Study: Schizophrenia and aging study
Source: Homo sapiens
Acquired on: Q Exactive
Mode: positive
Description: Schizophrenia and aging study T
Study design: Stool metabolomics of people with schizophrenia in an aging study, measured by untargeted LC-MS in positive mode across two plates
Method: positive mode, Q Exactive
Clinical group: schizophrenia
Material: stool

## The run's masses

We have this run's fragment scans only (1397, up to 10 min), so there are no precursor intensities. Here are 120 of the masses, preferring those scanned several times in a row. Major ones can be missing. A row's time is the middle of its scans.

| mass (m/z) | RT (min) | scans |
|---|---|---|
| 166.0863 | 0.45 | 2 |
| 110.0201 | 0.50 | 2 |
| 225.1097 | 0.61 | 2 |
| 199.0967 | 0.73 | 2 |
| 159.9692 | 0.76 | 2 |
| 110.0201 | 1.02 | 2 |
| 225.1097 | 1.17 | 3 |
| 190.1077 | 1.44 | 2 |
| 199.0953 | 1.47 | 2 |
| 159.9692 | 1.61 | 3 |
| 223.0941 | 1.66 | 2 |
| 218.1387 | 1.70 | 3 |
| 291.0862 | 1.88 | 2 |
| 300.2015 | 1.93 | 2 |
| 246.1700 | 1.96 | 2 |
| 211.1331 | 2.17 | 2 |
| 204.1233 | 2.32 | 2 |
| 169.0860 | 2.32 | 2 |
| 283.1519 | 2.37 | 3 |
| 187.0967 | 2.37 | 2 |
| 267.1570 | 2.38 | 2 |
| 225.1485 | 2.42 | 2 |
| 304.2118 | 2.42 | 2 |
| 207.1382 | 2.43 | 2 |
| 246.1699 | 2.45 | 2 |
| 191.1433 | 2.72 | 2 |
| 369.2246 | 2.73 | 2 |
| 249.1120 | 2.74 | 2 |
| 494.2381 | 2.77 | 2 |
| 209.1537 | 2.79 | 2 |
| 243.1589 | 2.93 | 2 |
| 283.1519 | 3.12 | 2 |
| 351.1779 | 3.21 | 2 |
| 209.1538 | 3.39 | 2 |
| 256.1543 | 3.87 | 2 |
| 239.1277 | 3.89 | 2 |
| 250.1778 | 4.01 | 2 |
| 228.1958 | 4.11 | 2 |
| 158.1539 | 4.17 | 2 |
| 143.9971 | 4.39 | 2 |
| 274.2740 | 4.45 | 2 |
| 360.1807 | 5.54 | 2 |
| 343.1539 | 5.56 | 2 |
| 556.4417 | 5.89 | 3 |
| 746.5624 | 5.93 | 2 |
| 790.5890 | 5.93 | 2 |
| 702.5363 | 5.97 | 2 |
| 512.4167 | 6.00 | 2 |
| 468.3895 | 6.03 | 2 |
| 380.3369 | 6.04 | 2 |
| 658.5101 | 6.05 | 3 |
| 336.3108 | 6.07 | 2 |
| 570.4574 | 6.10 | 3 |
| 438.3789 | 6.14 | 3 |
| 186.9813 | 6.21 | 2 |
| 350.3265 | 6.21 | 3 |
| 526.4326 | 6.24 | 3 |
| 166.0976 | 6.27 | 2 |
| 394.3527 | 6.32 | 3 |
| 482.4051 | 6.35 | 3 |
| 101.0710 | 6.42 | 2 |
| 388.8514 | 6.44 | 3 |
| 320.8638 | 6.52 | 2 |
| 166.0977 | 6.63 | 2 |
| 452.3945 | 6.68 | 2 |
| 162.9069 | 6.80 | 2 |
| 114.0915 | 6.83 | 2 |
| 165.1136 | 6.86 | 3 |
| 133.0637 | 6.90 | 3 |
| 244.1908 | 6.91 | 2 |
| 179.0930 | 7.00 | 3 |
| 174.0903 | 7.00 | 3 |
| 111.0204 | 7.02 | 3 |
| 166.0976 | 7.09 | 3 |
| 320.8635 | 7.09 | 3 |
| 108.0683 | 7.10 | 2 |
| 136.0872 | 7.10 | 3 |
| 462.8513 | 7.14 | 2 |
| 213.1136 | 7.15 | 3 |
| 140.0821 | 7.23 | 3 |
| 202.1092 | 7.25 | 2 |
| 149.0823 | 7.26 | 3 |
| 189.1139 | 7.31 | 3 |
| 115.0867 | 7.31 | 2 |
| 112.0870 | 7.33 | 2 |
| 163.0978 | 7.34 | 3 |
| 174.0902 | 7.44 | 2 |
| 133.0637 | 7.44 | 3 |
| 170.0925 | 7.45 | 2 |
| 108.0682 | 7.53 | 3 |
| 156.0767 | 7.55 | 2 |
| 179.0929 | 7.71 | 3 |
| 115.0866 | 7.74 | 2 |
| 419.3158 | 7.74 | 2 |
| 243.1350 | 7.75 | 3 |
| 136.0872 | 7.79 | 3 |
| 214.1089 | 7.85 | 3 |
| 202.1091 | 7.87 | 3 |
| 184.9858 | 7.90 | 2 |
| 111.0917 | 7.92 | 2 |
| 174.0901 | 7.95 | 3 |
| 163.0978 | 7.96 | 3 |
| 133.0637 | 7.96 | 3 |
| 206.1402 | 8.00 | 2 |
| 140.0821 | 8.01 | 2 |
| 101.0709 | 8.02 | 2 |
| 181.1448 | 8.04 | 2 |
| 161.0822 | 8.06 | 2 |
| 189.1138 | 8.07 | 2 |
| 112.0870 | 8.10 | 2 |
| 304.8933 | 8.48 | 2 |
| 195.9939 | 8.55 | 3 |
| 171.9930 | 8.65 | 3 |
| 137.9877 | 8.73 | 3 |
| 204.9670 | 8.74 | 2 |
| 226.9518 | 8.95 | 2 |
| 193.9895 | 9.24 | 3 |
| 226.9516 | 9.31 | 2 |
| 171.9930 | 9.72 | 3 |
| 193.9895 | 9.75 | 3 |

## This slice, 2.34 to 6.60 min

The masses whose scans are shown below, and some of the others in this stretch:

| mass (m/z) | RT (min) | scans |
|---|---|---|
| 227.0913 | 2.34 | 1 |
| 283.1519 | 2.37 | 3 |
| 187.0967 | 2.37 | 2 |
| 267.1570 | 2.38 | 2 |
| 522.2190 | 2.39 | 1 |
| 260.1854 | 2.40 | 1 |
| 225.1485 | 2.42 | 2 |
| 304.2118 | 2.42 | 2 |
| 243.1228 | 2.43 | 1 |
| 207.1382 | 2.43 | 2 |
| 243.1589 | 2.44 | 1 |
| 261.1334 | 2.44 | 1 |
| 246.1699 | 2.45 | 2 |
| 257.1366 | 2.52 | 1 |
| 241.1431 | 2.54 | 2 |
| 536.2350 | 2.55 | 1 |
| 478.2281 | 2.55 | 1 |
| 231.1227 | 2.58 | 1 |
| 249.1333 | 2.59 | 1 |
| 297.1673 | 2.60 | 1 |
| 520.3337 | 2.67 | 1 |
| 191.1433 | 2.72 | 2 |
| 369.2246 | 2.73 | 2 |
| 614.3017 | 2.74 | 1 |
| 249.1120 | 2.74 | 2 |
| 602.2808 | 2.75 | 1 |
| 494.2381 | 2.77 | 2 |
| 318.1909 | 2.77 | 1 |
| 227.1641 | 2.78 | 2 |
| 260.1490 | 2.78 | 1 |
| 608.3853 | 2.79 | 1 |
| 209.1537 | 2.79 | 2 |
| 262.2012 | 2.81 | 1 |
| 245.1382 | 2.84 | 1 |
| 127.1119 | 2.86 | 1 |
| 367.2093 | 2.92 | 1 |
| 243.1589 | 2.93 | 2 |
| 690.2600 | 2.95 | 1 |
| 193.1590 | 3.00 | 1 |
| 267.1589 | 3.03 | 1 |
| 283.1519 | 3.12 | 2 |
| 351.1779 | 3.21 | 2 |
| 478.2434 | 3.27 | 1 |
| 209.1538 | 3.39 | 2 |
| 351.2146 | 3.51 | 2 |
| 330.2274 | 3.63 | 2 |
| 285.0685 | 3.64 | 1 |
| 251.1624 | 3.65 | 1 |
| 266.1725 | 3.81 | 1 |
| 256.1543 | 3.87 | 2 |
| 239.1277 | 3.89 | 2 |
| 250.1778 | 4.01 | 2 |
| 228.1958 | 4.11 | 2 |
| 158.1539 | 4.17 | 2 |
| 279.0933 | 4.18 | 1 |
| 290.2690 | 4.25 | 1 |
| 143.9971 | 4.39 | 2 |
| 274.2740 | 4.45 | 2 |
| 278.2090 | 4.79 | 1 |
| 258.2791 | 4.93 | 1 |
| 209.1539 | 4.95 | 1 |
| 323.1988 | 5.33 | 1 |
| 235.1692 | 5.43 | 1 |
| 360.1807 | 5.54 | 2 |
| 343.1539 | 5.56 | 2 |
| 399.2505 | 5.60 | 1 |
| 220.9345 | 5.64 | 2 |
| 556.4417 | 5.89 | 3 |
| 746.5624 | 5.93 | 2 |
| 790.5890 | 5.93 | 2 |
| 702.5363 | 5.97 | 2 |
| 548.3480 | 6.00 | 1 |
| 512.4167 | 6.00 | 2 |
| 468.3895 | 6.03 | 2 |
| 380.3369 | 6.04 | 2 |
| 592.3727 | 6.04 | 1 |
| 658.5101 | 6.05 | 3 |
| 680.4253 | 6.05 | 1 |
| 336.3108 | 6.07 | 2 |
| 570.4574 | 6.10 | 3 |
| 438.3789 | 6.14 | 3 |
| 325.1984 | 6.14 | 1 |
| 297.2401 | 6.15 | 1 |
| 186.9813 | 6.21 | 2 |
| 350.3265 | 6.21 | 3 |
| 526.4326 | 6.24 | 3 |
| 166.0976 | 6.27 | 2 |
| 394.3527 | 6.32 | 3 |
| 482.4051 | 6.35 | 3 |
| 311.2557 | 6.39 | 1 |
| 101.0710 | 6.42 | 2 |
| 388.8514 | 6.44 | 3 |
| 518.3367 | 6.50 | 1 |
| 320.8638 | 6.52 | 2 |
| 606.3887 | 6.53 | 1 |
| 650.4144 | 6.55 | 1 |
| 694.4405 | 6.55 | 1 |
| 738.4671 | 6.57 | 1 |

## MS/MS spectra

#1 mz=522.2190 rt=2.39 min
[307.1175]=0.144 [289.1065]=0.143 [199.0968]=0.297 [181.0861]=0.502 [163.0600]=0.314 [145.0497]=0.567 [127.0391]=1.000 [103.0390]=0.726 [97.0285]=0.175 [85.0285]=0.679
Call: C22H36NO13+; most likely C22H32O13 as [M+NH4]+. No structure assigned.
Peak formulas, by exact mass:
- 199.0968: C10H15O4+
- 181.0861: C10H13O3+
- 163.0600: C6H11O5+
- 145.0497: C6H9O4+
- 127.0391: C6H7O3+
- 103.0390: C4H7O3+
- 97.0285: C5H5O2+
- 85.0285: C4H5O2+

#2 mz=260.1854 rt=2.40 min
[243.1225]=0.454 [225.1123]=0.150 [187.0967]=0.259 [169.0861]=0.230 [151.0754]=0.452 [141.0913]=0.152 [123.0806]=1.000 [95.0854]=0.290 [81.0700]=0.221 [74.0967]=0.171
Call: C13H26NO4+; most likely C13H22O4 as [M+NH4]+. No structure assigned.
Peak formulas, by exact mass:
- 187.0967: C9H15O4+ (C4H11N lost)
- 141.0913: C8H13O2+
- 123.0806: C8H11O+
- 95.0854: C7H11+
- 81.0700: C6H9+

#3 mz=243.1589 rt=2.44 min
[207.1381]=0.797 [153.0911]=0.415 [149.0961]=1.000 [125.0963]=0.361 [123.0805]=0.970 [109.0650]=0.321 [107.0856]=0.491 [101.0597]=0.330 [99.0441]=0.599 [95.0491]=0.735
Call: Comes out with scan 2, and together they fit one molecule, C13H22O4, as [M+NH4]+ there and [M+H]+ here. So this ion is probably C13H23O4+.
Peak formulas, by exact mass:
- 207.1381: C13H19O2+ (2 H2O lost)
- 153.0911: C9H13O2+ (C4H10O2 lost)
- 149.0961: C10H13O+
- 125.0963: C8H13O+
- 123.0805: C8H11O+
- 109.0650: C7H9O+
- 107.0856: C8H11+
- 101.0597: C5H9O2+
- 99.0441: C5H7O2+
- 95.0491: C6H7O+

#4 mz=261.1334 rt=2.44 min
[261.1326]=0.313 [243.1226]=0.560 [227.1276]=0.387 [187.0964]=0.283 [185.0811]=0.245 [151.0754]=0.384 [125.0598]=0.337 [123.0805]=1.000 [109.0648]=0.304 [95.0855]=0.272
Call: C12H21O6+; most likely C12H20O6 as [M+H]+. No structure assigned.
Peak formulas, by exact mass:
- 261.1326: C12H21O6+ (precursor)
- 243.1226: C12H19O5+ (H2O lost)
- 187.0964: C9H15O4+ (C3H6O2 lost)
- 185.0811: C9H13O4+ (C3H8O2 lost)
- 151.0754: C9H11O2+
- 125.0598: C7H9O2+
- 123.0805: C8H11O+
- 109.0648: C7H9O+
- 95.0855: C7H11+

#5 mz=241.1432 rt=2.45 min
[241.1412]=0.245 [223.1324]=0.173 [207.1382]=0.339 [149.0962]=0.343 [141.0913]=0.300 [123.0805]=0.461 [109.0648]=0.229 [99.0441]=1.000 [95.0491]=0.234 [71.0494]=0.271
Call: C13H21O4+; most likely C13H20O4 as [M+H]+. No structure assigned.
Peak formulas, by exact mass:
- 241.1412: C13H21O4+ (precursor)
- 223.1324: C13H19O3+ (H2O lost)
- 149.0962: C10H13O+ (C3H8O3 lost)
- 141.0913: C8H13O2+
- 123.0805: C8H11O+
- 109.0648: C7H9O+
- 99.0441: C5H7O2+
- 95.0491: C6H7O+
- 71.0494: C4H7O+

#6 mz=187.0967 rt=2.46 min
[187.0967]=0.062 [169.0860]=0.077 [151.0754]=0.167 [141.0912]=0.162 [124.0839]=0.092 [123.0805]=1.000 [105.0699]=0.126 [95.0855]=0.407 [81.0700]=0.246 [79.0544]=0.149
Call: Ion formula C9H15O4+; adduct and structure open.
Peak formulas, by exact mass:
- 187.0967: C9H15O4+ (precursor)
- 169.0860: C9H13O3+ (H2O lost)
- 151.0754: C9H11O2+ (2 H2O lost)
- 141.0912: C8H13O2+ (CH2O2 lost)
- 123.0805: C8H11O+ (CH2O2 + H2O lost)
- 105.0699: C8H9+
- 95.0855: C7H11+ (C2H4O4 lost)
- 81.0700: C6H9+
- 79.0544: C6H7+

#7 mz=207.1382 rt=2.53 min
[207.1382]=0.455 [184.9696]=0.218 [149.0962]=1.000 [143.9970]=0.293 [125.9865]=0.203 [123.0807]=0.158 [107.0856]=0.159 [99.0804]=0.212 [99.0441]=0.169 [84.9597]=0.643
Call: Ion formula C13H19O2+; adduct and structure open. Possibly formed in the source.
Peak formulas, by exact mass:
- 207.1382: C13H19O2+ (precursor)
- 149.0962: C10H13O+ (C3H6O lost)
- 123.0807: C8H11O+ (C5H8O lost)
- 107.0856: C8H11+
- 99.0804: C6H11O+
- 99.0441: C5H7O2+

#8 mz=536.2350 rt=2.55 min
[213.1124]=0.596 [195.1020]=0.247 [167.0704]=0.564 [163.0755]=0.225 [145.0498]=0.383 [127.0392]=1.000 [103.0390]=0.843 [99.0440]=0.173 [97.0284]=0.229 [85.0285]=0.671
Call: C23H38NO13+; most likely C23H34O13 as [M+NH4]+. No structure assigned.
Peak formulas, by exact mass:
- 213.1124: C11H17O4+
- 195.1020: C11H15O3+
- 167.0704: C9H11O3+
- 163.0755: C10H11O2+
- 145.0498: C6H9O4+
- 127.0392: C6H7O3+
- 103.0390: C4H7O3+
- 99.0440: C5H7O2+
- 97.0284: C5H5O2+
- 85.0285: C4H5O2+

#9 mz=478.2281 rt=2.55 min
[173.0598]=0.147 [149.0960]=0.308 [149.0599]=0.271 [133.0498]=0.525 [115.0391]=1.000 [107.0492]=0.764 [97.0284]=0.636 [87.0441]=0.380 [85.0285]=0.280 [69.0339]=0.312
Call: [M+NH4]+ of C21H32O11; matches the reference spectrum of CC(CCc1ccc(O)cc1)OC1OC(COC2OCC(O)(CO)C2O)C(O)C(O)C1O. Regioisomers cannot be ruled out by MS2.
Peak formulas, by exact mass:
- 173.0598: C11H9O2+
- 149.0960: C10H13O+
- 149.0599: C9H9O2+
- 133.0498: C5H9O4+
- 115.0391: C5H7O3+
- 107.0492: C7H7O+
- 97.0284: C5H5O2+
- 87.0441: C4H7O2+
- 85.0285: C4H5O2+
- 69.0339: C4H5O+

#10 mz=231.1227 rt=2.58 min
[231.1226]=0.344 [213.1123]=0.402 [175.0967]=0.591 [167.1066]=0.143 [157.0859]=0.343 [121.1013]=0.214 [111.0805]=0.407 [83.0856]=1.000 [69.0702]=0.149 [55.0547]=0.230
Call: Level 3: related to the [M+H]+ ion of Suberyl glycine, O=C(O)CCCCCCC(=O)NCC(=O)O, with +CH -N (-0.9952 Da). Likely C11H18O5, observed as [M+H]+. The scaffold is a hypothesis.
Peak formulas, by exact mass:
- 231.1226: C11H19O5+ (precursor)
- 213.1123: C11H17O4+ (H2O lost)
- 175.0967: C8H15O4+ (C3H4O lost)
- 167.1066: C10H15O2+ (CH2O2 + H2O lost)
- 157.0859: C8H13O3+ (C3H6O2 lost)
- 111.0805: C7H11O+
- 83.0856: C6H11+
- 69.0702: C5H9+
- 55.0547: C4H7+

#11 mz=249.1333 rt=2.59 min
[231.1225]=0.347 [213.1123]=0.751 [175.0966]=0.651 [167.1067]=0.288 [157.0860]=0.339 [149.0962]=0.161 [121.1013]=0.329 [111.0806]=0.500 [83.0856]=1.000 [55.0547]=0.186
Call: A weak lead: MG 8:1;O2, C11H20O6, [M+H]+.
Peak formulas, by exact mass:
- 231.1225: C11H19O5+ (H2O lost)
- 213.1123: C11H17O4+ (2 H2O lost)
- 175.0966: C8H15O4+ (C3H6O2 lost)
- 167.1067: C10H15O2+
- 157.0860: C8H13O3+ (C3H8O3 lost)
- 149.0962: C10H13O+
- 121.1013: C9H13+
- 111.0806: C7H11O+
- 83.0856: C6H11+
- 55.0547: C4H7+

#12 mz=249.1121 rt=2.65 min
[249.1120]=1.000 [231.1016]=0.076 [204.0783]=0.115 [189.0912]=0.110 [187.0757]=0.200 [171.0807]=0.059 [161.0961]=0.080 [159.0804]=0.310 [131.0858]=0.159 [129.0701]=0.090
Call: Ion formula C14H17O4+; adduct and structure open. Possibly formed in the source.
Peak formulas, by exact mass:
- 249.1120: C14H17O4+ (precursor)
- 231.1016: C14H15O3+ (H2O lost)
- 204.0783: C12H12O3+•
- 189.0912: C12H13O2+ (C2H4O2 lost)
- 187.0757: C12H11O2+ (C2H6O2 lost)
- 171.0807: C12H11O+ (C2H6O3 lost)
- 161.0961: C11H13O+ (C3H4O3 lost)
- 159.0804: C11H11O+ (C3H6O3 lost)
- 131.0858: C10H11+
- 129.0701: C10H9+

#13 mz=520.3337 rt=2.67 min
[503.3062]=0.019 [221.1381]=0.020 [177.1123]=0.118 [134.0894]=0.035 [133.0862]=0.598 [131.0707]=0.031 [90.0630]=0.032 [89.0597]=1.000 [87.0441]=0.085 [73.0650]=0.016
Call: Putatively undecaethylene glycol (C22H46O12, [M+NH4]+): OCCOCCOCCOCCOCCOCCOCCOCCOCCOCCOCCO.
Peak formulas, by exact mass:
- 503.3062: C22H47O12+ (NH3 lost)
- 221.1381: C10H21O5+ from *CCOCCOCCOCCOCCO
- 177.1123: C8H17O4+ from *CCOCCOCCOCCO
- 133.0862: C6H13O3+ from *CCOCCOCCO
- 131.0707: C6H11O3+
- 89.0597: C4H9O2+ from *CCOCCO
- 87.0441: C4H7O2+
- 73.0650: C4H9O+

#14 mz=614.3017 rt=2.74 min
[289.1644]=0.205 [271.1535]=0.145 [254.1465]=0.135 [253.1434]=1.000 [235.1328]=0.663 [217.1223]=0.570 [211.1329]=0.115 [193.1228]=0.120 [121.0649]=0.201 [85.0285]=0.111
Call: C26H48NO15+; most likely C26H44O15 as [M+NH4]+. No structure assigned.
Peak formulas, by exact mass:
- 289.1644: C14H25O6+
- 271.1535: C14H23O5+
- 253.1434: C14H21O4+
- 235.1328: C14H19O3+
- 217.1223: C14H17O2+
- 211.1329: C12H19O3+
- 193.1228: C12H17O2+
- 121.0649: C8H9O+
- 85.0285: C4H5O2+

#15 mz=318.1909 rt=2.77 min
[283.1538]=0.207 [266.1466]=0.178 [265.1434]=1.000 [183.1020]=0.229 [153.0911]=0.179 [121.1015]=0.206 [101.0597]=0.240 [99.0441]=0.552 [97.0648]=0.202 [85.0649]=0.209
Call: C15H28NO6+; most likely C15H24O6 as [M+NH4]+. No structure assigned.
Peak formulas, by exact mass:
- 283.1538: C15H23O5+ (H2O + NH3 lost)
- 265.1434: C15H21O4+ (2 H2O + NH3 lost)
- 183.1020: C10H15O3+
- 153.0911: C9H13O2+
- 121.1015: C9H13+
- 101.0597: C5H9O2+
- 99.0441: C5H7O2+
- 97.0648: C6H9O+
- 85.0649: C5H9O+

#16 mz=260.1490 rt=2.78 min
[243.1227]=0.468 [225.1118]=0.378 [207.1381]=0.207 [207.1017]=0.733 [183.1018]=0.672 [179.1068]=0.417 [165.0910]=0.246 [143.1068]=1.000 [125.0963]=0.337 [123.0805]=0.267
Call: Ion formula C12H22NO5+; adduct and structure open.
Peak formulas, by exact mass:
- 243.1227: C12H19O5+ (NH3 lost)
- 225.1118: C12H17O4+ (H2O + NH3 lost)
- 207.1017: C12H15O3+ (2 H2O + NH3 lost)
- 183.1018: C10H15O3+ (C2H7NO2 lost)
- 179.1068: C11H15O2+
- 165.0910: C10H13O2+
- 143.1068: C8H15O2+
- 125.0963: C8H13O+
- 123.0805: C8H11O+

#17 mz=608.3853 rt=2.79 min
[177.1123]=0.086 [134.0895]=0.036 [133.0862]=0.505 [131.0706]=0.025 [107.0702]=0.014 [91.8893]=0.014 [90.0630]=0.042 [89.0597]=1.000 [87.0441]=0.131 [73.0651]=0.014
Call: Level 3: C26H54O14 | [M+NH4]+ | HO-PEG13-OH or isomer | C(COCCOCCOCCOCCOCCOCCOCCOCCOCCOCCOCCO)OCCO.
Peak formulas, by exact mass:
- 177.1123: C8H17O4+
- 133.0862: C6H13O3+
- 89.0597: C4H9O2+
- 87.0441: C4H7O2+
- 73.0651: C4H9O+

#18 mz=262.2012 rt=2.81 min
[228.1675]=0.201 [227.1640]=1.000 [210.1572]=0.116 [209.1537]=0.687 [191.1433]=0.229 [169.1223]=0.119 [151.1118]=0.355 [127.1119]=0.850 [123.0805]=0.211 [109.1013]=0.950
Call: C13H28NO4+; most likely C13H24O4 as [M+NH4]+. No structure assigned.
Possible structures for C13H24O4 [M+NH4]+ (probability):
- CC(=O)CCC(O)C1(C)CCC(C(C)(C)O)O1: 0.11
- other: 0.89
Peak formulas, by exact mass:
- 227.1640: C13H23O3+ (H2O + NH3 lost)
- 209.1537: C13H21O2+ (2 H2O + NH3 lost)
- 191.1433: C13H19O+
- 169.1223: C10H17O2+
- 151.1118: C10H15O+
- 127.1119: C8H15O+
- 123.0805: C8H11O+
- 109.1013: C8H13+

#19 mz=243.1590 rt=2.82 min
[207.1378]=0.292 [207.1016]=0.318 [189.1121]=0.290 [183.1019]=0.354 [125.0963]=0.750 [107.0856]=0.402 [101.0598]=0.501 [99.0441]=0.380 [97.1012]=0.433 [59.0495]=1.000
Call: Ion formula C13H23O4+; adduct and structure open.
Peak formulas, by exact mass:
- 207.1378: C13H19O2+ (2 H2O lost)
- 189.1121: C9H17O4+ (C4H6 lost)
- 183.1019: C10H15O3+ (C3H8O lost)
- 125.0963: C8H13O+
- 107.0856: C8H11+
- 101.0598: C5H9O2+
- 99.0441: C5H7O2+
- 97.1012: C7H13+
- 59.0495: C3H7O+

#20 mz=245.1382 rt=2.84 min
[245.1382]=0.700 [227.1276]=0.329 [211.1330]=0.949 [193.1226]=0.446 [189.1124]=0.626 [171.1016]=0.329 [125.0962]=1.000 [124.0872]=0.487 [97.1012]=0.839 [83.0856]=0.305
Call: Ion formula C12H21O5+; adduct and structure open.
Peak formulas, by exact mass:
- 245.1382: C12H21O5+ (precursor)
- 227.1276: C12H19O4+ (H2O lost)
- 189.1124: C9H17O4+ (C3H4O lost)
- 171.1016: C9H15O3+ (C3H6O2 lost)
- 125.0962: C8H13O+
- 97.1012: C7H13+
- 83.0856: C6H11+

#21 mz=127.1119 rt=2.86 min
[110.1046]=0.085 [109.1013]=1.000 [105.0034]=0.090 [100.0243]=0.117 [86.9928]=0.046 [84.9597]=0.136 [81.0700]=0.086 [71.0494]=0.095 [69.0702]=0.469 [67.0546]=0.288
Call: Ion formula C8H15O+; adduct and structure open.
Possible structures for C8H14O [M+H]+ (probability):
- sulcatone, CC(=O)CCC=C(C)C: 0.17
- 5-Octen-2-one, CCC=CCCC(C)=O: 0.05
- 5-Methyl-5-hepten-2-one, CC=C(C)CCC(C)=O: 0.05
- other: 0.73
Peak formulas, by exact mass:
- 109.1013: C8H13+ (H2O lost)
- 81.0700: C6H9+ (C2H6O lost)
- 71.0494: C4H7O+ (C4H8 lost)
- 69.0702: C5H9+ (C3H6O lost)
- 67.0546: C5H7+ (C3H8O lost)

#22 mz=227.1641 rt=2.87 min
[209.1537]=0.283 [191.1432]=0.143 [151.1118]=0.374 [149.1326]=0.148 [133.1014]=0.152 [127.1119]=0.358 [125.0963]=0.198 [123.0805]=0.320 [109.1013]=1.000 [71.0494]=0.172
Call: Elutes with scan 18, and the two masses fit one molecule, C13H24O4, as [M+NH4]+ there and [M+H-H2O]+ here. That would make the ion C13H23O3+.
Peak formulas, by exact mass:
- 209.1537: C13H21O2+ (H2O lost)
- 191.1432: C13H19O+ (2 H2O lost)
- 151.1118: C10H15O+ (C3H8O2 lost)
- 149.1326: C11H17+ (C2H6O3 lost)
- 133.1014: C10H13+
- 127.1119: C8H15O+
- 125.0963: C8H13O+
- 123.0805: C8H11O+
- 109.1013: C8H13+
- 71.0494: C4H7O+

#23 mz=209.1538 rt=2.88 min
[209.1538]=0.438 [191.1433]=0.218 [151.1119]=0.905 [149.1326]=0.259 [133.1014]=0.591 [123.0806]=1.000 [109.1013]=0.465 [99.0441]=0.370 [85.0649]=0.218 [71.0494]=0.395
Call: Elutes with scan 18, and the two masses fit one molecule, C13H24O4, as [M+NH4]+ there and [M+H-2H2O]+ here. So this ion is probably C13H21O2+.
Peak formulas, by exact mass:
- 209.1538: C13H21O2+ (precursor)
- 191.1433: C13H19O+ (H2O lost)
- 151.1119: C10H15O+ (C3H6O lost)
- 149.1326: C11H17+ (C2H4O2 lost)
- 133.1014: C10H13+ (C3H8O2 lost)
- 123.0806: C8H11O+ (C5H10O lost)
- 109.1013: C8H13+
- 99.0441: C5H7O2+
- 85.0649: C5H9O+
- 71.0494: C4H7O+

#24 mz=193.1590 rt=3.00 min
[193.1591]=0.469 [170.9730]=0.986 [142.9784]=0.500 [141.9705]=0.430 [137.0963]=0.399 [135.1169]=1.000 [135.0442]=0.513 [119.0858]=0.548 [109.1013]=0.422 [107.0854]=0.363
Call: Ion formula probably C13H21O+.
Possible structures for C13H20O [M+H]+ (probability):
- Ionone, CC(=O)C=CC1C(C)=CCCC1(C)C: 0.11
- other: 0.89
Peak formulas, by exact mass:
- 193.1591: C13H21O+ (precursor)
- 137.0963: C9H13O+ (C4H8 lost)
- 135.1169: C10H15+ (C3H6O lost)
- 119.0858: C9H11+ (C4H10O lost)
- 109.1013: C8H13+ (C5H8O lost)
- 107.0854: C8H11+ (C5H10O lost)

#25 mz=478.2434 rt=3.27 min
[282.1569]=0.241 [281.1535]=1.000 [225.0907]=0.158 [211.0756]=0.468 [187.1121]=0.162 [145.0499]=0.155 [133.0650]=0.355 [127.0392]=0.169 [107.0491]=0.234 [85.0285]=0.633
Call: [M+NH4]+ of C25H32O8; a weak lead is Aceroside I, OCC1OC(Oc2ccc3cc2Oc2ccc(cc2)CCC(O)CCCC3)C(O)C(O)C1O or something close to it.
Possible structures for C25H32O8 [M+NH4]+ (probability):
- Aceroside I, OCC1OC(Oc2ccc3cc2Oc2ccc(cc2)CCC(O)CCCC3)C(O)C(O)C1O: 0.20
- Aceroside B1, OCC1OC(Oc2ccc3cc2Oc2ccc(cc2)CCCCC(O)CC3)C(O)C(O)C1O: 0.10
- OCC1OC(Oc2cc3ccc2Oc2ccc(cc2)CCC(O)CCCC3)C(O)C(O)C1O: 0.03
- other: 0.67
Peak formulas, by exact mass:
- 281.1535: C19H21O2+
- 225.0907: C15H13O2+
- 211.0756: C14H11O2+
- 187.1121: C13H15O+
- 145.0499: C6H9O4+
- 133.0650: C9H9O+
- 127.0392: C6H7O3+
- 107.0491: C7H7O+
- 85.0285: C4H5O2+

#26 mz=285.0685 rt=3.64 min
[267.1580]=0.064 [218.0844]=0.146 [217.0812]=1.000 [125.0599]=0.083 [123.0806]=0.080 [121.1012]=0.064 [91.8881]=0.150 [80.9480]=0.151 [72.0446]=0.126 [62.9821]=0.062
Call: Small ions: 72.0446 C3H6NO+.

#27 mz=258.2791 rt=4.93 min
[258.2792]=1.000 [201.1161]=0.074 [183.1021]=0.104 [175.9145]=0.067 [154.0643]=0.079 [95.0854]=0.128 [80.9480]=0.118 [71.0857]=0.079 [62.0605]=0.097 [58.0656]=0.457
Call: Ion formula probably C16H36NO+.

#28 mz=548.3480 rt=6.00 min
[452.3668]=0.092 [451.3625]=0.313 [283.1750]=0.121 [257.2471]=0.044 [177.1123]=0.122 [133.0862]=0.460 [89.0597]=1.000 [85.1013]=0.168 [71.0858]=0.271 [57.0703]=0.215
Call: [M+NH4]+ of C24H50O10S; a weak lead is CCCCCCCCCCCCOCCOCCOCCOCCOCCOCCOS(=O)(=O)O or something close to it.
Peak formulas, by exact mass:
- 451.3625: C24H51O7+ (H3NO3S lost)
- 283.1750: C12H27O7+
- 257.2471: C16H33O2+
- 177.1123: C8H17O4+
- 133.0862: C6H13O3+
- 89.0597: C4H9O2+
- 85.1013: C6H13+
- 71.0858: C5H11+
- 57.0703: C4H9+

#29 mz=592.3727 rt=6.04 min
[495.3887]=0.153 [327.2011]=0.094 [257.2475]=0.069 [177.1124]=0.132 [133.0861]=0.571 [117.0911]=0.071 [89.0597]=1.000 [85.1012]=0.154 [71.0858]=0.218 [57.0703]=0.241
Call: [M+NH4]+ of C26H54O11S; a weak lead is CCCCCCCCCCCCOCCOCCOCCOCCOCCOCCOCCOS(=O)(=O)O or something close to it.
Peak formulas, by exact mass:
- 495.3887: C26H55O8+ (H3NO3S lost)
- 327.2011: C14H31O8+
- 257.2475: C16H33O2+
- 177.1124: C8H17O4+
- 133.0861: C6H13O3+
- 117.0911: C6H13O2+
- 89.0597: C4H9O2+
- 85.1012: C6H13+
- 71.0858: C5H11+
- 57.0703: C4H9+

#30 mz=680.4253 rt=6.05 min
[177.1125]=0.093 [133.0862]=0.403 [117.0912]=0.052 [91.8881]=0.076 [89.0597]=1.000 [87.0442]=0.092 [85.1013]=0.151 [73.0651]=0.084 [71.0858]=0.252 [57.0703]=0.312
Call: [M+NH4]+ of C30H62O13S; a weak lead is CCCCCCCCCCCCOCCOCCOCCOCCOCCOCCOCCOCCOCCOS(=O)(=O)O or something close to it.
Peak formulas, by exact mass:
- 177.1125: C8H17O4+
- 133.0862: C6H13O3+
- 117.0912: C6H13O2+
- 89.0597: C4H9O2+
- 87.0442: C4H7O2+
- 85.1013: C6H13+
- 73.0651: C4H9O+
- 71.0858: C5H11+
- 57.0703: C4H9+

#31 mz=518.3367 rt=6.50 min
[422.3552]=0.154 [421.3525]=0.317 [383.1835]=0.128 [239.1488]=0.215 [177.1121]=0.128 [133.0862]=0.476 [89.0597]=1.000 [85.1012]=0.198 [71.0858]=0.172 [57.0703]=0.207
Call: [M+NH4]+ of C23H48O9S; a weak lead is CCCCCCCCCCCCCOCCOCCOCCOCCOCCOS(=O)(=O)O or something close to it.
Peak formulas, by exact mass:
- 421.3525: C23H49O6+ (H3NO3S lost)
- 239.1488: C10H23O6+
- 177.1121: C8H17O4+
- 133.0862: C6H13O3+
- 89.0597: C4H9O2+
- 85.1012: C6H13+
- 71.0858: C5H11+
- 57.0703: C4H9+

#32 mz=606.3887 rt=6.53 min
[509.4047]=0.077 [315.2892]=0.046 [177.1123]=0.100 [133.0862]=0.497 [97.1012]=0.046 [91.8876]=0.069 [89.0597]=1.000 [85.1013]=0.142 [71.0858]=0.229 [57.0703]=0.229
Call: [M+NH4]+ of C27H56O11S; a weak lead is CCCCCCCCCCCCCOCCOCCOCCOCCOCCOCCOCCOS(=O)(=O)O or something close to it.
Peak formulas, by exact mass:
- 509.4047: C27H57O8+ (H3NO3S lost)
- 315.2892: C19H39O3+
- 177.1123: C8H17O4+
- 133.0862: C6H13O3+
- 97.1012: C7H13+
- 89.0597: C4H9O2+
- 85.1013: C6H13+
- 71.0858: C5H11+
- 57.0703: C4H9+

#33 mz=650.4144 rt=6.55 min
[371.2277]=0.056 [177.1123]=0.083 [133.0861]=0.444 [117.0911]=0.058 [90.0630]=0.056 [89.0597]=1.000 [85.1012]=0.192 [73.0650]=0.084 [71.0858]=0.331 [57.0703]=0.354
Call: C29H64NO12S+; most likely C29H60O12S as [M+NH4]+. No structure assigned.
Possible structures for C29H60O12S [M+NH4]+ (probability):
- CCCCCCCCCCCCCOCCOCCOCCOCCOCCOCCOCCOCCOS(=O)(=O)O: 0.48
- other: 0.52
Peak formulas, by exact mass:
- 371.2277: C16H35O9+
- 177.1123: C8H17O4+
- 133.0861: C6H13O3+
- 117.0911: C6H13O2+
- 89.0597: C4H9O2+
- 85.1012: C6H13+
- 73.0650: C4H9O+
- 71.0858: C5H11+
- 57.0703: C4H9+

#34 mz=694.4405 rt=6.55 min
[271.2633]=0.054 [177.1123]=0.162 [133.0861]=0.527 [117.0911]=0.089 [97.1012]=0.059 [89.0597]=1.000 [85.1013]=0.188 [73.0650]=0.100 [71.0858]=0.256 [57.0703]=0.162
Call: [M+NH4]+ of C31H64O13S; a weak lead is CCCCCCCCCCCCCOCCOCCOCCOCCOCCOCCOCCOCCOCCOS(=O)(=O)O or something close to it.
Peak formulas, by exact mass:
- 271.2633: C17H35O2+
- 177.1123: C8H17O4+
- 133.0861: C6H13O3+
- 117.0911: C6H13O2+
- 97.1012: C7H13+
- 89.0597: C4H9O2+
- 85.1013: C6H13+
- 73.0650: C4H9O+
- 71.0858: C5H11+
- 57.0703: C4H9+

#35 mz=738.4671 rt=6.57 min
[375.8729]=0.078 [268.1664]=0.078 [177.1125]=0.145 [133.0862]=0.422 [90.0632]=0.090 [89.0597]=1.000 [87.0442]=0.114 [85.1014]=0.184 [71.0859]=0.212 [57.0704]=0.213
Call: Small ions: 133.0862 C6H13O3+, 89.0597 C4H9O2+, 87.0442 C4H7O2+, 85.1014 C6H13+, 71.0859 C5H11+.

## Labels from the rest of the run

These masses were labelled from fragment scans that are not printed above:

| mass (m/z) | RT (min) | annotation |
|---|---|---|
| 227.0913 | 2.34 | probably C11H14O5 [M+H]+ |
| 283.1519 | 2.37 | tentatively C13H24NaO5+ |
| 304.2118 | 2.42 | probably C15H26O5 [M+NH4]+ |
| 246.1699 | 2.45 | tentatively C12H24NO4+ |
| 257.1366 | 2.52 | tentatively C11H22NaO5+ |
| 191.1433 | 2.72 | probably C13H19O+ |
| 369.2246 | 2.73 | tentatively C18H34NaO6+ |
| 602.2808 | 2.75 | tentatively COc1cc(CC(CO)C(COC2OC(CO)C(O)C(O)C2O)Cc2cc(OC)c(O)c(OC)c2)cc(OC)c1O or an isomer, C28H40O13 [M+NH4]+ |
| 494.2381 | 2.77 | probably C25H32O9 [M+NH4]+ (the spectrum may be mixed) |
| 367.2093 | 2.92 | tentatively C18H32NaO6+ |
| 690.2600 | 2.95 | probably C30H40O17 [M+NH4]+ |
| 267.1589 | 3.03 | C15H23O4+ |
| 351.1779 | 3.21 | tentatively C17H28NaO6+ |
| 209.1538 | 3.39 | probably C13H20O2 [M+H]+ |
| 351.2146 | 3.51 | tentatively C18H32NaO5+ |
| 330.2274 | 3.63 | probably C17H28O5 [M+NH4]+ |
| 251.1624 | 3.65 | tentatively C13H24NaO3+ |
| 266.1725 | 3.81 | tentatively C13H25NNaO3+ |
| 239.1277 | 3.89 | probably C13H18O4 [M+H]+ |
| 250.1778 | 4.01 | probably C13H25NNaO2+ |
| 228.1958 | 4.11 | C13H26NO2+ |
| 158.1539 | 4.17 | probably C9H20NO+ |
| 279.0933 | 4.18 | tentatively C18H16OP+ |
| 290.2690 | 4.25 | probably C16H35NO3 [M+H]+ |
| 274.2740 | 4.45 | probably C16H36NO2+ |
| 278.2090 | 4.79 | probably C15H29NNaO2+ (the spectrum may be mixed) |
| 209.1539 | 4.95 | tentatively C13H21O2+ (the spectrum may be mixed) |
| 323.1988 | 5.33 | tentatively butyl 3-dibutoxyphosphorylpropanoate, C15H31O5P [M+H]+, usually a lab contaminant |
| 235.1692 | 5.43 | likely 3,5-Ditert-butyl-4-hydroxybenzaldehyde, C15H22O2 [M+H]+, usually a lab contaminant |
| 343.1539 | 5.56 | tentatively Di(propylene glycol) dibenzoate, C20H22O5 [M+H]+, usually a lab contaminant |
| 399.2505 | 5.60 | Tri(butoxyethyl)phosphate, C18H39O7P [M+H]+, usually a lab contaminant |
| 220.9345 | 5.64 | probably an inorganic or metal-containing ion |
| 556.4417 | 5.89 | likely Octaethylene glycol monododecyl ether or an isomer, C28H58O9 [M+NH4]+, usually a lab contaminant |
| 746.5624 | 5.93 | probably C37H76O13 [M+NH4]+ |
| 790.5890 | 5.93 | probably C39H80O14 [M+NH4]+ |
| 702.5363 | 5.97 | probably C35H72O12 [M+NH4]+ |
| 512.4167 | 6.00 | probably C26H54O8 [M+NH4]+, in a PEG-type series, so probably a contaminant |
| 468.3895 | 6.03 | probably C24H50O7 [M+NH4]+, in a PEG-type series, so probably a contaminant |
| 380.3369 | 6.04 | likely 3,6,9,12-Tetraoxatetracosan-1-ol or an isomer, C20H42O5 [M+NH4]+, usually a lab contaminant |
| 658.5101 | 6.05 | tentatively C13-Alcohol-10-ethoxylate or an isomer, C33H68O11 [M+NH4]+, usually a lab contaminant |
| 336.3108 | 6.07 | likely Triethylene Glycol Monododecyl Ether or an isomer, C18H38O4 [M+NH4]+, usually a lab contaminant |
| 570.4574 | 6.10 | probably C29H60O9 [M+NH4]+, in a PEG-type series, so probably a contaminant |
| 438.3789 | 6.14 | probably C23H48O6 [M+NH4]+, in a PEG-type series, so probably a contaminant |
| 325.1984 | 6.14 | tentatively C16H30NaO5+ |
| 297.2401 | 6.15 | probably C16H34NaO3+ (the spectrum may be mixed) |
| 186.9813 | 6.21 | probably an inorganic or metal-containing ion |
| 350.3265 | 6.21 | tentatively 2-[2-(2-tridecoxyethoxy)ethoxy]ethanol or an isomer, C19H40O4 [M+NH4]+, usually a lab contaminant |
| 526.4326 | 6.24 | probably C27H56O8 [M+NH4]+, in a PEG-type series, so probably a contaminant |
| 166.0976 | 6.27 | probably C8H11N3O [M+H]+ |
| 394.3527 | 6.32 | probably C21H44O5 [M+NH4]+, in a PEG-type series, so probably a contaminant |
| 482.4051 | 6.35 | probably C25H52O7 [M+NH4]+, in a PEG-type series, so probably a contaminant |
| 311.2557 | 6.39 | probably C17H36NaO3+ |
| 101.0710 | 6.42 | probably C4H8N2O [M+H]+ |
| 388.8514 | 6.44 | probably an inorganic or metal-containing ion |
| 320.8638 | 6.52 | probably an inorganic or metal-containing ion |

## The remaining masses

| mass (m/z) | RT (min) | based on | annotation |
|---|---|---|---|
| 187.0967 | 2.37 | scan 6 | C9H15O4+ |
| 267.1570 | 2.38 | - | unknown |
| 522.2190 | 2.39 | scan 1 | probably C22H32O13 [M+NH4]+ |
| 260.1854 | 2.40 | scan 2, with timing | probably [M+NH4]+ of the molecule that gives 243.1589 (C13H22O4) |
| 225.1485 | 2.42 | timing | probably [M+H-H2O]+ of the molecule that gives 243.1589 (C13H22O4) |
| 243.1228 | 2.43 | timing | probably [M+H-H2O]+ of the molecule that gives 261.1334 (C12H20O6) |
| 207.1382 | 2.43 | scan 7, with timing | probably [M+H-2H2O]+ of the molecule that gives 243.1589 (C13H22O4) |
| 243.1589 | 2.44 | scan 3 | probably C13H22O4 [M+H]+ |
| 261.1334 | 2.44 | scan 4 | probably C12H20O6 [M+H]+ |
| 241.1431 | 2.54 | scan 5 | probably C13H20O4 [M+H]+ |
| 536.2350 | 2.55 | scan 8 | probably C23H34O13 [M+NH4]+ |
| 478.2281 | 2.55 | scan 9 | putatively CC(CCc1ccc(O)cc1)OC1OC(COC2OCC(O)(CO)C2O)C(O)C(O)C1O or an isomer, C21H32O11 [M+NH4]+ |
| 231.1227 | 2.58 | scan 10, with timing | probably [M+H-H2O]+ of the molecule that gives 249.1333 (tentatively MG 8:1;O2) |
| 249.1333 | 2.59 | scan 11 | tentatively MG 8:1;O2, C11H20O6 [M+H]+ |
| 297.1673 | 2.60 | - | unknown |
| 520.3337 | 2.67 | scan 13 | putatively undecaethylene glycol, C22H46O12 [M+NH4]+, usually a lab contaminant |
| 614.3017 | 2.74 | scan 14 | probably C26H44O15 [M+NH4]+ |
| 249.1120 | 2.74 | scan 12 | C14H17O4+ |
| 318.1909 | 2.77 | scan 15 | probably C15H24O6 [M+NH4]+ |
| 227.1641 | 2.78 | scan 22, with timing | probably [M+H-H2O]+ of the molecule that gives 262.2012 (C13H24O4) |
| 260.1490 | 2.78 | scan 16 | C12H22NO5+ |
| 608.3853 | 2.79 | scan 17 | tentatively HO-PEG13-OH or an isomer, C26H54O14 [M+NH4]+, usually a lab contaminant |
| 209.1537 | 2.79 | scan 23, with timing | probably [M+H-2H2O]+ of the molecule that gives 262.2012 (C13H24O4) |
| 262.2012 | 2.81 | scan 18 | probably C13H24O4 [M+NH4]+ |
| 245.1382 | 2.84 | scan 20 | C12H21O5+ |
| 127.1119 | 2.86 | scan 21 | C8H15O+ |
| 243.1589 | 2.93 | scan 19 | C13H23O4+ |
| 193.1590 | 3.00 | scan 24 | tentatively C13H21O+ |
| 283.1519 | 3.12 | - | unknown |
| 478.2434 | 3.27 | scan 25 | tentatively Aceroside I or an isomer, C25H32O8 [M+NH4]+ |
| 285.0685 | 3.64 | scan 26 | unknown |
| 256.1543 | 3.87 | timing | probably [M+NH4]+ of the molecule that gives 239.1277 (C13H18O4) |
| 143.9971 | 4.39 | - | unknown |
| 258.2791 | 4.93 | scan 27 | tentatively C16H36NO+ |
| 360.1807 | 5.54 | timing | probably [M+NH4]+ of the molecule that gives 343.1539 (tentatively Di(propylene glycol) dibenzoate), usually a lab contaminant |
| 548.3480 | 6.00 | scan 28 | tentatively CCCCCCCCCCCCOCCOCCOCCOCCOCCOCCOS(=O)(=O)O or an isomer, C24H50O10S [M+NH4]+, usually a lab contaminant |
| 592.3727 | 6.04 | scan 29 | tentatively CCCCCCCCCCCCOCCOCCOCCOCCOCCOCCOCCOS(=O)(=O)O or an isomer, C26H54O11S [M+NH4]+, usually a lab contaminant |
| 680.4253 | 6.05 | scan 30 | tentatively CCCCCCCCCCCCOCCOCCOCCOCCOCCOCCOCCOCCOCCOS(=O)(=O)O or an isomer, C30H62O13S [M+NH4]+, usually a lab contaminant |
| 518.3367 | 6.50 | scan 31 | tentatively CCCCCCCCCCCCCOCCOCCOCCOCCOCCOS(=O)(=O)O or an isomer, C23H48O9S [M+NH4]+, usually a lab contaminant |
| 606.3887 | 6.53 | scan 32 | tentatively CCCCCCCCCCCCCOCCOCCOCCOCCOCCOCCOCCOS(=O)(=O)O or an isomer, C27H56O11S [M+NH4]+, usually a lab contaminant |
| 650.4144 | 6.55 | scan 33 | probably C29H60O12S [M+NH4]+ |
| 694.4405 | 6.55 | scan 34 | tentatively CCCCCCCCCCCCCOCCOCCOCCOCCOCCOCCOCCOCCOCCOS(=O)(=O)O or an isomer, C31H64O13S [M+NH4]+, usually a lab contaminant |
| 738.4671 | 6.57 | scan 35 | unknown |

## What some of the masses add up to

- At 2.44 min, 4 masses probably come from one molecule, C13H22O4: 243.1589 [M+H]+, 260.1854 [M+NH4]+, 225.1485 [M+H-H2O]+ and 207.1382 [M+H-2H2O]+.
- At 2.44 min, 2 masses probably come from one molecule, C12H20O6: 261.1334 [M+H]+ and 243.1228 [M+H-H2O]+.
- At 2.59 min, 2 masses probably come from one molecule, tentatively MG 8:1;O2 (C11H20O6): 249.1333 [M+H]+ and 231.1227 [M+H-H2O]+.
- At 2.81 min, 3 masses probably come from one molecule, C13H24O4: 262.2012 [M+NH4]+, 227.1641 [M+H-H2O]+ and 209.1537 [M+H-2H2O]+.
- At 3.89 min, 2 masses probably come from one molecule, C13H18O4: 239.1277 [M+H]+ and 256.1543 [M+NH4]+.
- At 5.56 min, 2 masses probably come from one molecule, tentatively Di(propylene glycol) dibenzoate (C20H22O5), usually a lab contaminant: 343.1539 [M+H]+ and 360.1807 [M+NH4]+.